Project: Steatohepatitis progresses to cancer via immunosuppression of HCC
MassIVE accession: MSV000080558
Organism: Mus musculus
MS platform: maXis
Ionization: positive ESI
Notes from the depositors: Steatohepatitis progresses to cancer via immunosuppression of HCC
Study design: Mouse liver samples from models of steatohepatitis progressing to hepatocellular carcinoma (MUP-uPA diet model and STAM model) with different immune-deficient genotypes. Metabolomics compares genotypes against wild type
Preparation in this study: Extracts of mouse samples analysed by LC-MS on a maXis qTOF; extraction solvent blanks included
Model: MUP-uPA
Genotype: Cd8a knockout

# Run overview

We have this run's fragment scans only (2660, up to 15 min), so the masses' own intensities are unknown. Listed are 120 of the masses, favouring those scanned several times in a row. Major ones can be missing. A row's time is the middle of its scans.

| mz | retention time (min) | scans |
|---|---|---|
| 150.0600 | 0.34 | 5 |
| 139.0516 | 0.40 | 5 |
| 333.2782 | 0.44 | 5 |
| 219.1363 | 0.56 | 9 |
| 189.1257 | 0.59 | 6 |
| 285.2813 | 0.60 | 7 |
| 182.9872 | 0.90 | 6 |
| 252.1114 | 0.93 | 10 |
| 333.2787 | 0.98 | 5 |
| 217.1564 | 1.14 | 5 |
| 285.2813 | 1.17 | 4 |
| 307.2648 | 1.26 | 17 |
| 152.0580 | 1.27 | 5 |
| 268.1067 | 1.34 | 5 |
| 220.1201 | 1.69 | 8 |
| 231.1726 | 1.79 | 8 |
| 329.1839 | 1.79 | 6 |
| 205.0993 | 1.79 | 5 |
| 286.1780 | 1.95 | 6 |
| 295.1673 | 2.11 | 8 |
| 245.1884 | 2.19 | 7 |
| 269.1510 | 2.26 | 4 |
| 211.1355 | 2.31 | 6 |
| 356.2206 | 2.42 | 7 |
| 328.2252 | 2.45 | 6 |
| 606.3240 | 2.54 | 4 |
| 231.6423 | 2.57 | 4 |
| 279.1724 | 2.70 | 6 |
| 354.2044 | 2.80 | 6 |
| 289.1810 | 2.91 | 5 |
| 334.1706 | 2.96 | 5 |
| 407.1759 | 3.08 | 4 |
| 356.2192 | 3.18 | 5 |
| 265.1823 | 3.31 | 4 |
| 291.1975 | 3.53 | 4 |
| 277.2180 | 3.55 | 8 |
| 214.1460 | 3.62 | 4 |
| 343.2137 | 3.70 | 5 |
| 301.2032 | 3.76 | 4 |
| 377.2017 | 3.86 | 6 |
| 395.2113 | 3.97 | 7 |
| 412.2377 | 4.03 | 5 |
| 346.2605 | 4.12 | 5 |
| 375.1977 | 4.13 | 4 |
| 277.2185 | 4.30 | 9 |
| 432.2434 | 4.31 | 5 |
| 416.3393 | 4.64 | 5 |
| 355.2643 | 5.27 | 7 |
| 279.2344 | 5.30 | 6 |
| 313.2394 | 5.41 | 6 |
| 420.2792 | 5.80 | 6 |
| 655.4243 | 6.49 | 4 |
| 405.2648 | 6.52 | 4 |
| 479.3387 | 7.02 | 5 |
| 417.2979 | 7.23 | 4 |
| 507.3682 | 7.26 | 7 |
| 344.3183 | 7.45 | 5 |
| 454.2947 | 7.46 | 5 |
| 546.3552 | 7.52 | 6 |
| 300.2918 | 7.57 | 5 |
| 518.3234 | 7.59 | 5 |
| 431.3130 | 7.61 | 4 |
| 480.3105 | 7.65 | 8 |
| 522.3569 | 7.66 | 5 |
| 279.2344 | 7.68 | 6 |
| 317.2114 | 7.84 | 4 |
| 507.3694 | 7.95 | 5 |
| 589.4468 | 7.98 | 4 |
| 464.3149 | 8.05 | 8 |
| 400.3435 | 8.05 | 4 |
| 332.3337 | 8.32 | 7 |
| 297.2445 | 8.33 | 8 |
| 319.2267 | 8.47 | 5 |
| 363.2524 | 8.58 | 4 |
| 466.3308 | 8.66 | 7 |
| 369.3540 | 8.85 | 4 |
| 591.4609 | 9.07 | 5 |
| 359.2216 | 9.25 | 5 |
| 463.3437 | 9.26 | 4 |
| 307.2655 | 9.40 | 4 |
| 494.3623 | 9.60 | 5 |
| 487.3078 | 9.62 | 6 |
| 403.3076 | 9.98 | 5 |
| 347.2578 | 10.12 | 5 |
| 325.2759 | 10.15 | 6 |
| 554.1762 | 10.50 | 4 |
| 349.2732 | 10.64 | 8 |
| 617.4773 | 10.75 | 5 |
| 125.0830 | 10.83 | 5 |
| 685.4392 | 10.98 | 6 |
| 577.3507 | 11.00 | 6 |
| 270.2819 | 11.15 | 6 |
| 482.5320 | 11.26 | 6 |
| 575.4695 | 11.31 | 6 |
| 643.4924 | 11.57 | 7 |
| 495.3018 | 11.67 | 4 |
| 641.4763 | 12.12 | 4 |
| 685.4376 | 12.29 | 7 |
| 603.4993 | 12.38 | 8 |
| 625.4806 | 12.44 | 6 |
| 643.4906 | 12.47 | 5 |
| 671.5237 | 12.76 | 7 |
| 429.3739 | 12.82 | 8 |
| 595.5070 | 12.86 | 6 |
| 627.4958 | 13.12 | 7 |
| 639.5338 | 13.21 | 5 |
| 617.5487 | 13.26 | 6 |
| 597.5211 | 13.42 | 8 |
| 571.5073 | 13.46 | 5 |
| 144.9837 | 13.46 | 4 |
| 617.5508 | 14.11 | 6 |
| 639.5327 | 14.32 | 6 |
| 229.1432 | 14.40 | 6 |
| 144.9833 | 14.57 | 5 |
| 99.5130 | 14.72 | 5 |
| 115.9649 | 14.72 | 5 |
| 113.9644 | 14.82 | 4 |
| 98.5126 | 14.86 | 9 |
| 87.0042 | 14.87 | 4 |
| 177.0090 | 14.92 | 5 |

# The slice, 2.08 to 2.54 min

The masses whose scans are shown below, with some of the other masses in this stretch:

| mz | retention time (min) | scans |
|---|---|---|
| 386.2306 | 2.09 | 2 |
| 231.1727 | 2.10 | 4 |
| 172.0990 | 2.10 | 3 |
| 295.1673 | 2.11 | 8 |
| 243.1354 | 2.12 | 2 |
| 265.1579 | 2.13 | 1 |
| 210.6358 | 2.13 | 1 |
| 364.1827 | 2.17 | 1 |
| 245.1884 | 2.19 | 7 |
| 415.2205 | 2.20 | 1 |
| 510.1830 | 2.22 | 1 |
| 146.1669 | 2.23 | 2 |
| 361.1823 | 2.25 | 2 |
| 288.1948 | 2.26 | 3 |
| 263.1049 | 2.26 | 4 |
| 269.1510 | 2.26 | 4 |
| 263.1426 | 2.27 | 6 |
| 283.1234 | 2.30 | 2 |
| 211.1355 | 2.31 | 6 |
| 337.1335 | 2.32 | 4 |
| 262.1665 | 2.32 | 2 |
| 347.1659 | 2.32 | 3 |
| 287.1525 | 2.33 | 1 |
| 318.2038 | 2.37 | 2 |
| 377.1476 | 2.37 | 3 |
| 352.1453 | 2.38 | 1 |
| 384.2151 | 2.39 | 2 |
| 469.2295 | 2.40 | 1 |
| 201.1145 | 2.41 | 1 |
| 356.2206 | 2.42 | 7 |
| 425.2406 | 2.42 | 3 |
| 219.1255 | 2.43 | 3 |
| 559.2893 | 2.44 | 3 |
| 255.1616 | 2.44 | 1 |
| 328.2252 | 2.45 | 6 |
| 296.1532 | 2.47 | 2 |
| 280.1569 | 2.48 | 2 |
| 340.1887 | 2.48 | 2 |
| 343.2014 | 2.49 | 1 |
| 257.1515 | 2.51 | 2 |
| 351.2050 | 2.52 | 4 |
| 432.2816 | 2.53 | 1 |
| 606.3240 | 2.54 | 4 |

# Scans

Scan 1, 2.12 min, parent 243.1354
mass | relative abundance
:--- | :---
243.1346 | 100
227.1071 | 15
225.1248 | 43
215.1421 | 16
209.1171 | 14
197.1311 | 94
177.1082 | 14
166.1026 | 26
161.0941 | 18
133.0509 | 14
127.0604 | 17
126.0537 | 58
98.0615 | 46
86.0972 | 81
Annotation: Composition C11H19N2O4+; not identified further. This scan alone may not settle the call.

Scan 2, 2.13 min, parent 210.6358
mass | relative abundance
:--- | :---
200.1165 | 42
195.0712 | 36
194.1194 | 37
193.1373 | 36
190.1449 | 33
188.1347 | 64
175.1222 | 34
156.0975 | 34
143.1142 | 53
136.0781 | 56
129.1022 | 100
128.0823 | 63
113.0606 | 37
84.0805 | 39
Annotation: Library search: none. No confident formula.

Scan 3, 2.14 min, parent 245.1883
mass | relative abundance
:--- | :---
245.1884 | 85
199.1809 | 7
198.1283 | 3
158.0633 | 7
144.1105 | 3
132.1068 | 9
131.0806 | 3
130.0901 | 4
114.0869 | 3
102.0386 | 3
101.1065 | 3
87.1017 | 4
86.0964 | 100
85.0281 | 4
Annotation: Likely formula C12H24N2O3 ([M+H]+, ion C12H25N2O3+). Class: Carboxylic acids and derivatives. This scan alone may not settle the call.

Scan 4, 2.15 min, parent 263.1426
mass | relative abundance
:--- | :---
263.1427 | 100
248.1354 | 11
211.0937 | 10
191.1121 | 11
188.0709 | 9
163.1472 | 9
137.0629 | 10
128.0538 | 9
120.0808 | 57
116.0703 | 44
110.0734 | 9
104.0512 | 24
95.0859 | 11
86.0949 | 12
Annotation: Tentatively Leu-met, CSCCC(NC(=O)C(N)CC(C)C)C(=O)O or a related isomer (C11H22N2O3S, [M+H]+). Class: Carboxylic acids and derivatives. This scan alone may not settle the call.
Candidates for C11H22N2O3S [M+H]+, with the chance of each:
  0.20 Leu-met, CSCCC(NC(=O)C(N)CC(C)C)C(=O)O
  0.06 H-Ile-Met-OH, CCC(C)C(N)C(=O)NC(CCSC)C(=O)O
  0.74 something else

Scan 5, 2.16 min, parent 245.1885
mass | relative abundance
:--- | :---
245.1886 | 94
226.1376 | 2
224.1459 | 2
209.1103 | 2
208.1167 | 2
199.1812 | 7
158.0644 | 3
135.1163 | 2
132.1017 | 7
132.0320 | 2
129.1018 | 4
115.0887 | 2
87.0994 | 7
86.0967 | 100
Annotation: Best ion formula, uncertain: C12H25N2O3+.
Candidates for C12H24N2O3 [M+H]+, with the chance of each:
  0.13 Leucylleucine, CC(C)CC(N)C(=O)NC(CC(C)C)C(=O)O
  0.07 H-Leu-Ile-OH, CCC(C)C(NC(=O)C(N)CC(C)C)C(=O)O
  0.80 something else

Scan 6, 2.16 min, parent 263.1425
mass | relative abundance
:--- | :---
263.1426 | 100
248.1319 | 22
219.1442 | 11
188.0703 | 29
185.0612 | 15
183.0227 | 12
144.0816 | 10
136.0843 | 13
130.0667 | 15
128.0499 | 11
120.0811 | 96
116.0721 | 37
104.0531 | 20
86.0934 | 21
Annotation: Tentatively Leu-met, CSCCC(NC(=O)C(N)CC(C)C)C(=O)O or a related isomer (C11H22N2O3S, [M+H]+). This scan alone may not settle the call.
Candidates for C11H22N2O3S [M+H]+, with the chance of each:
  0.20 Leu-met, CSCCC(NC(=O)C(N)CC(C)C)C(=O)O
  0.06 H-Ile-Met-OH, CCC(C)C(N)C(=O)NC(CCSC)C(=O)O
  0.74 something else

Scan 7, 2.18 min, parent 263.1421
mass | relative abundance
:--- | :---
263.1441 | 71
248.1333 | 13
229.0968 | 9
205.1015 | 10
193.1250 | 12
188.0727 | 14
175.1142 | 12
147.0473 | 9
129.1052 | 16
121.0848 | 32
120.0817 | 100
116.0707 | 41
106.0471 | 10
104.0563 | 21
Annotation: Likely formula C11H22N2O3S ([M+H]+, ion C11H23N2O3S+). Class: Carboxylic acids and derivatives. This scan alone may not settle the call.

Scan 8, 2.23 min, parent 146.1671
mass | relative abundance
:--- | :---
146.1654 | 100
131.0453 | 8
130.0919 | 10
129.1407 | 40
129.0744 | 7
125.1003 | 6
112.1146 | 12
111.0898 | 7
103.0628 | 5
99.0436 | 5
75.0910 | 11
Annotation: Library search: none. No confident formula. Losses from the precursor: NH3 to 129.1407.

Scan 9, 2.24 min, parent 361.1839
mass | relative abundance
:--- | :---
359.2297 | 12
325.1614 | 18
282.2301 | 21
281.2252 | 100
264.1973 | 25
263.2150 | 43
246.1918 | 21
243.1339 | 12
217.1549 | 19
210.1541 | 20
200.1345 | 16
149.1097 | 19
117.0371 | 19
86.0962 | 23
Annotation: Best ion formula, uncertain: C16H26N4NaO4+. Another ion of the same compound would help confirm this. Much of the strong signal is not assigned to this ion.

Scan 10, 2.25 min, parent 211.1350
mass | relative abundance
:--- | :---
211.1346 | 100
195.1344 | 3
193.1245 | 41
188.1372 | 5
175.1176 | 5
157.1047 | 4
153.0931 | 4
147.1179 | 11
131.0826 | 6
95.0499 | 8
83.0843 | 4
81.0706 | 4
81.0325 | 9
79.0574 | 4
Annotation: Best ion formula, uncertain: C12H19O3+. This scan alone may not settle the call.

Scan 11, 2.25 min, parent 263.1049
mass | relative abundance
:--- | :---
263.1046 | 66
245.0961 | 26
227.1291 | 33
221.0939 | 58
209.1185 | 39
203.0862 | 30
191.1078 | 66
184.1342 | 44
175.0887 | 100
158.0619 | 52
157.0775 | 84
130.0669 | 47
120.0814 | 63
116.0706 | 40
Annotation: Best ion formula, uncertain: C13H15N2O4+. This scan alone may not settle the call.

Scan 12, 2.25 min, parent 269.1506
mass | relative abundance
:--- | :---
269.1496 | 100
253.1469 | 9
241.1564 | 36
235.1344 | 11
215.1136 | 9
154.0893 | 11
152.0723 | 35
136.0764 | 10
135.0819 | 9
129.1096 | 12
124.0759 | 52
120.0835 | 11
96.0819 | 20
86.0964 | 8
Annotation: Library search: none. No confident formula. Losses from the precursor: CO to 241.1564. Low-mass fragments fit 96.0819 C6H10N+, 86.0964 C5H12N+.

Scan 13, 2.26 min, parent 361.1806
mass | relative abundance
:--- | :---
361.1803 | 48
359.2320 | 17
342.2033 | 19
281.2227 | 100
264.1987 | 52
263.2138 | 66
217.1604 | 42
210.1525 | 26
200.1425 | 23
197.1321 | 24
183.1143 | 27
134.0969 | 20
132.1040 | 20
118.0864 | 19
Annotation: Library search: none. No confident formula. Losses from the precursor: SO3 to 281.2227. Low-mass fragments fit 134.0969 C9H12N+, 118.0864 C5H12NO2+.

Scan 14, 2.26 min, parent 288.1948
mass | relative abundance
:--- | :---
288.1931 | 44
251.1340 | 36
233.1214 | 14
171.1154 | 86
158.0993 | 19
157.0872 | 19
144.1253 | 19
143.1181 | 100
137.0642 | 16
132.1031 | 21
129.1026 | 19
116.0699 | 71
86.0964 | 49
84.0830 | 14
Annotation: Best ion formula, uncertain: C13H26N3O4+. This scan alone may not settle the call.
Candidates for C13H25N3O4 [M+H]+, with the chance of each:
  0.09 Ile-Gly-Val, CCC(C)C(N)C(=O)NCC(=O)NC(C(=O)O)C(C)C
  0.05 Gly-Ile-Val, CCC(C)C(NC(=O)CN)C(=O)NC(C(=O)O)C(C)C
  0.04 Gly-Leu-Val, CC(C)CC(NC(=O)CN)C(=O)NC(C(=O)O)C(C)C
  0.03 Leu-Gly-Val, CC(C)CC(N)C(=O)NCC(=O)NC(C(=O)O)C(C)C
  0.79 something else

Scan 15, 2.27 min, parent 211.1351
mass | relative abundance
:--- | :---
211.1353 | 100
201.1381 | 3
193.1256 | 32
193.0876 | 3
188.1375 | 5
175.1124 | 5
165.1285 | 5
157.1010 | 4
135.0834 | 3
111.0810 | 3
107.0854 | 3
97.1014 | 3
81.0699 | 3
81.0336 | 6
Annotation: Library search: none. No confident formula. Losses from the precursor: H2O to 193.1256, 2 H2O to 175.1124, CH2O2 to 165.1285. Low-mass fragments fit 97.1014 C7H13+.

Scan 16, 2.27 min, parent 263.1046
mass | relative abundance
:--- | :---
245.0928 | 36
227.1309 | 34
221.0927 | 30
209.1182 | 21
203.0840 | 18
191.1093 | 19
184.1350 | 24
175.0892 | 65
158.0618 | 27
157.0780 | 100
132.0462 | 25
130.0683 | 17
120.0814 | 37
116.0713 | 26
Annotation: Best ion formula, uncertain: C13H15N2O4+. This scan alone may not settle the call. Much of the strong signal is not assigned to this ion.

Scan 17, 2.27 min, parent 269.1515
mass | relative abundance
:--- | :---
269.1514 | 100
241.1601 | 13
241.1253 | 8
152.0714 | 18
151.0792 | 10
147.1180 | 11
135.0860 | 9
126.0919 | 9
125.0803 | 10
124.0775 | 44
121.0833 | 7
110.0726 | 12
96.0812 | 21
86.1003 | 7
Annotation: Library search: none. No confident formula. Low-mass fragments fit 96.0812 C6H10N+.

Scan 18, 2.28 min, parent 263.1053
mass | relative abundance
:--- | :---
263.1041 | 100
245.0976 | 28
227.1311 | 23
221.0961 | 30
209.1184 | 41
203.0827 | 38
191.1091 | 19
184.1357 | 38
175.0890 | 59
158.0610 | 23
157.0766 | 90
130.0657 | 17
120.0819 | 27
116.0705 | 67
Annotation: Best ion formula, uncertain: C13H15N2O4+. This scan alone may not settle the call.

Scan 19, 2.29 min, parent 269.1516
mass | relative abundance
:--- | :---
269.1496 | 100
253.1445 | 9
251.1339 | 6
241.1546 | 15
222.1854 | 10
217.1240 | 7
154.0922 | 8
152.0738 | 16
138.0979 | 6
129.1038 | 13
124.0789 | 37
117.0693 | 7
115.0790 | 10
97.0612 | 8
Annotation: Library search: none. No confident formula. Losses from the precursor: CO to 241.1546. Low-mass fragments fit 129.1038 C6H13N2O+.

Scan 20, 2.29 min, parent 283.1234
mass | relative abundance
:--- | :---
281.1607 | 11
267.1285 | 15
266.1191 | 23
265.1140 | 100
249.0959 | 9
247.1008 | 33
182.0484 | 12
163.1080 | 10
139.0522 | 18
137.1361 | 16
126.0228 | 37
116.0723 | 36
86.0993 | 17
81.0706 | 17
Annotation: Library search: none. No confident formula. Losses from the precursor: H2O to 265.1140, 2 H2O to 247.1008. Low-mass fragments fit 81.0706 C6H9+.

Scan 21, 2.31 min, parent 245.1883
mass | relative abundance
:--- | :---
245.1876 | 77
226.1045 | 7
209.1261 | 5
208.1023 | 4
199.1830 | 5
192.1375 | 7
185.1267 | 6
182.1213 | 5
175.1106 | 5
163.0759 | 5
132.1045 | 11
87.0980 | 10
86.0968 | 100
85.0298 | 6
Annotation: Best ion formula, uncertain: C12H25N2O3+.
Candidates for C12H24N2O3 [M+H]+, with the chance of each:
  0.16 Leucylleucine, CC(C)CC(N)C(=O)NC(CC(C)C)C(=O)O
  0.05 H-Leu-Ile-OH, CCC(C)C(NC(=O)C(N)CC(C)C)C(=O)O
  0.04 2-(2-aminohexanoylamino)-4-methylpentanoic acid, CCCCC(N)C(=O)NC(CC(C)C)C(=O)O
  0.75 something else

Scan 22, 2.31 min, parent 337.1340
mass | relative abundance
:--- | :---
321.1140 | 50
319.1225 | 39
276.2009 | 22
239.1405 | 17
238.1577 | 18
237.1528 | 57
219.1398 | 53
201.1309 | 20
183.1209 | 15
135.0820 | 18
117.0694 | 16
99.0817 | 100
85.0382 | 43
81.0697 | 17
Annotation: Best ion formula, uncertain: C14H22N2NaO6+. Another ion of the same compound would help confirm this.

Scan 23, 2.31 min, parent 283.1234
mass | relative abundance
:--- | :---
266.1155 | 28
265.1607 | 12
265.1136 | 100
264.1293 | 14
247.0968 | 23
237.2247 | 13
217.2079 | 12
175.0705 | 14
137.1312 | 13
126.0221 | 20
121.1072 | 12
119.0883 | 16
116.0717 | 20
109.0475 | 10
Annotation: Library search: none. No confident formula. Losses from the precursor: H2O to 265.1136. Low-mass fragments fit 116.0717 C5H10NO2+.

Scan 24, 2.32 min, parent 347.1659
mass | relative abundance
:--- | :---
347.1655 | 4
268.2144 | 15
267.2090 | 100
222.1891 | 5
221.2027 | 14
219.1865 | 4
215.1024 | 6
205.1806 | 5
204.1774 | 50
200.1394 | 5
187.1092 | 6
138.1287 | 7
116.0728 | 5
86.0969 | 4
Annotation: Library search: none. No confident formula. Losses from the precursor: SO3 to 267.2090. Low-mass fragments fit 138.1287 C9H16N+.

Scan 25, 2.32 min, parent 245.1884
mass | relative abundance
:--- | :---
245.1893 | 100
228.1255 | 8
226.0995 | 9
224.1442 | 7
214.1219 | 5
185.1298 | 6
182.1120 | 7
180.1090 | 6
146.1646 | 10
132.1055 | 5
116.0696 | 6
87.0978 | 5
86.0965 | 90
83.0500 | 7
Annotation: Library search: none. No confident formula. Low-mass fragments fit 86.0965 C5H12N+.

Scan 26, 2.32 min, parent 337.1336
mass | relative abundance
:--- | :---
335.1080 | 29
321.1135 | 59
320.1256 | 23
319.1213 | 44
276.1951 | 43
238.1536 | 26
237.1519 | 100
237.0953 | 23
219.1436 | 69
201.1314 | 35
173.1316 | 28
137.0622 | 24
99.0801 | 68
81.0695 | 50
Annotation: Best ion formula, uncertain: C14H22N2NaO6+. Another ion of the same compound would help confirm this.

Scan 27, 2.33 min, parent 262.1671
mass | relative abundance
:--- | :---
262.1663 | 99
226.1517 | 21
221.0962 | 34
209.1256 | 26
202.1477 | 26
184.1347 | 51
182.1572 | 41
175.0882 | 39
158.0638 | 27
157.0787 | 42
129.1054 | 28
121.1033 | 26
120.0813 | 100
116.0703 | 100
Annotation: Best ion formula, uncertain: C12H24NO5+. This scan alone may not settle the call.

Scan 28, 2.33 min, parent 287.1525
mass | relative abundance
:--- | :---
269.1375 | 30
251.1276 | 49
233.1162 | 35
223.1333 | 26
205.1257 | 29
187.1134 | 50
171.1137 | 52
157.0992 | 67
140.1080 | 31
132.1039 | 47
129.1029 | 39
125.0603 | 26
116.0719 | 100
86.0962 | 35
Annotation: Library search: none. No confident formula. Low-mass fragments fit 116.0719 C5H10NO2+, 86.0962 C5H12N+.

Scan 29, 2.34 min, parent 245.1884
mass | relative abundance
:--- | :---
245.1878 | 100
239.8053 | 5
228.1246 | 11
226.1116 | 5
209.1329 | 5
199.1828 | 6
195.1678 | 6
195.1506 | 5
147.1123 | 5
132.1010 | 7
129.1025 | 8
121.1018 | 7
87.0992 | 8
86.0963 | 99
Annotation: Likely formula C12H24N2O3 ([M+H]+, ion C12H25N2O3+). This scan alone may not settle the call.
Candidates for C12H24N2O3 [M+H]+, with the chance of each:
  0.06 Leucylleucine, CC(C)CC(N)C(=O)NC(CC(C)C)C(=O)O
  0.06 H-Leu-Ile-OH, CCC(C)C(NC(=O)C(N)CC(C)C)C(=O)O
  0.88 something else

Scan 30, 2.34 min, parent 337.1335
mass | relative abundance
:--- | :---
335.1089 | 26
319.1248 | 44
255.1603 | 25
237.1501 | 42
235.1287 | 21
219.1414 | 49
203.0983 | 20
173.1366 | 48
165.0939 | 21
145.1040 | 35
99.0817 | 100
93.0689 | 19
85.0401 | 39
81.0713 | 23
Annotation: Best ion formula, uncertain: C14H22N2NaO6+. Another ion of the same compound would help confirm this.

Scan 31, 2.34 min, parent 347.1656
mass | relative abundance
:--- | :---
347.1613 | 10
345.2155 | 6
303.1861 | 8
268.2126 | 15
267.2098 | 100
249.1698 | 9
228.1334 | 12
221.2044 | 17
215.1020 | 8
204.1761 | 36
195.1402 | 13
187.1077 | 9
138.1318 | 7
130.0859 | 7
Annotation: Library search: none. No confident formula. Losses from the precursor: SO3 to 267.2098.

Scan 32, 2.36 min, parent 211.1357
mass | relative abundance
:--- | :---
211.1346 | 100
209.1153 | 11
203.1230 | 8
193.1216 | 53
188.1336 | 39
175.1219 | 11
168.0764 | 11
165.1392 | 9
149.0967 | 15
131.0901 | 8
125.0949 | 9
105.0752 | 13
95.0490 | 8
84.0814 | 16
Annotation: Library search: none. No confident formula.

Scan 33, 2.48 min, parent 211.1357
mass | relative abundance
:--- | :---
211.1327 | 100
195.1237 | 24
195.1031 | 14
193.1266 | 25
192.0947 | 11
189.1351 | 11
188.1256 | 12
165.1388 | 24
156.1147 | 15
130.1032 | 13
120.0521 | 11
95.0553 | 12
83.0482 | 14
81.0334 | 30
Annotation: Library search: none. No confident formula. Losses from the precursor: H2O to 193.1266.

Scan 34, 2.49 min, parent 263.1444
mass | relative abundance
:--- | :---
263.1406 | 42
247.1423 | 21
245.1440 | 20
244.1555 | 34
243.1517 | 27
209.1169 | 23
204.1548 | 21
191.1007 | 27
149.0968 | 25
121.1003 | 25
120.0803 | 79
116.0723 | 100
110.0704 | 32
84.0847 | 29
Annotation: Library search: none. No confident formula.

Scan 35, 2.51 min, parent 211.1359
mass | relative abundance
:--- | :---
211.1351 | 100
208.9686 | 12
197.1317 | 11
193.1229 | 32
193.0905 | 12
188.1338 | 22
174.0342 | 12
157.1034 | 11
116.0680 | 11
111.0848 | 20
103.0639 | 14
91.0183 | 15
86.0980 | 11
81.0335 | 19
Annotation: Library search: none. No confident formula. Losses from the precursor: 3 H2O to 157.1034.

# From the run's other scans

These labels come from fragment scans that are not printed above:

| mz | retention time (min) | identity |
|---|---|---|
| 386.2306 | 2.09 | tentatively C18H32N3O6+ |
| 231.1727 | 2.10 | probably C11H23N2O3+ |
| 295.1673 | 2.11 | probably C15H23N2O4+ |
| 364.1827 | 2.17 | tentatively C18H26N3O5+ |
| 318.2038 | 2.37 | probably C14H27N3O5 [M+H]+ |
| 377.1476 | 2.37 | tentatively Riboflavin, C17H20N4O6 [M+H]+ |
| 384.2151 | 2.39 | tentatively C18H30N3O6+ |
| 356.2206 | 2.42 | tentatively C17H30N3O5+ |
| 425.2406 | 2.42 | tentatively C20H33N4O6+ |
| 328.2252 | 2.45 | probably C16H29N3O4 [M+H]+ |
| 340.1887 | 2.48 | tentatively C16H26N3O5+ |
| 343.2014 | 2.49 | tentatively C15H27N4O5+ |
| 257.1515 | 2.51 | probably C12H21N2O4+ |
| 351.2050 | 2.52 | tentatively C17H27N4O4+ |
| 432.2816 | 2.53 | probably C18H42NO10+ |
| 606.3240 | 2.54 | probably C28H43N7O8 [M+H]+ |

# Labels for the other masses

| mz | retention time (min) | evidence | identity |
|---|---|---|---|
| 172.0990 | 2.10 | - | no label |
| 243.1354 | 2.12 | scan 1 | probably C11H19N2O4+ |
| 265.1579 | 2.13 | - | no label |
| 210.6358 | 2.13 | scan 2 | no label |
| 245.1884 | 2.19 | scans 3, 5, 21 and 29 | probably C12H24N2O3 [M+H]+ |
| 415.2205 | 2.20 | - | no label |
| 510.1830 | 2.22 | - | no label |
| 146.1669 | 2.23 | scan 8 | no label |
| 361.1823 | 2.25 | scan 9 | tentatively C16H26N4NaO4+ (the spectrum may be mixed) |
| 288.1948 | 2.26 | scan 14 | tentatively C13H26N3O4+ |
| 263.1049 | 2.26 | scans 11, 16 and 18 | tentatively C13H15N2O4+ |
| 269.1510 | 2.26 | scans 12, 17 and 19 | no label |
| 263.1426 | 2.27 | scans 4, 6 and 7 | tentatively Leu-met or an isomer, C11H22N2O3S [M+H]+ |
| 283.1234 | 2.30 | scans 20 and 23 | no label |
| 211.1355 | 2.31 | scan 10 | tentatively C12H19O3+ |
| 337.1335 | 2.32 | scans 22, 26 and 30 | tentatively C14H22N2NaO6+ |
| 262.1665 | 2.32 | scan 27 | tentatively C12H24NO5+ |
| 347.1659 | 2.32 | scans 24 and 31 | no label |
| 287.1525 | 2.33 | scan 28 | no label |
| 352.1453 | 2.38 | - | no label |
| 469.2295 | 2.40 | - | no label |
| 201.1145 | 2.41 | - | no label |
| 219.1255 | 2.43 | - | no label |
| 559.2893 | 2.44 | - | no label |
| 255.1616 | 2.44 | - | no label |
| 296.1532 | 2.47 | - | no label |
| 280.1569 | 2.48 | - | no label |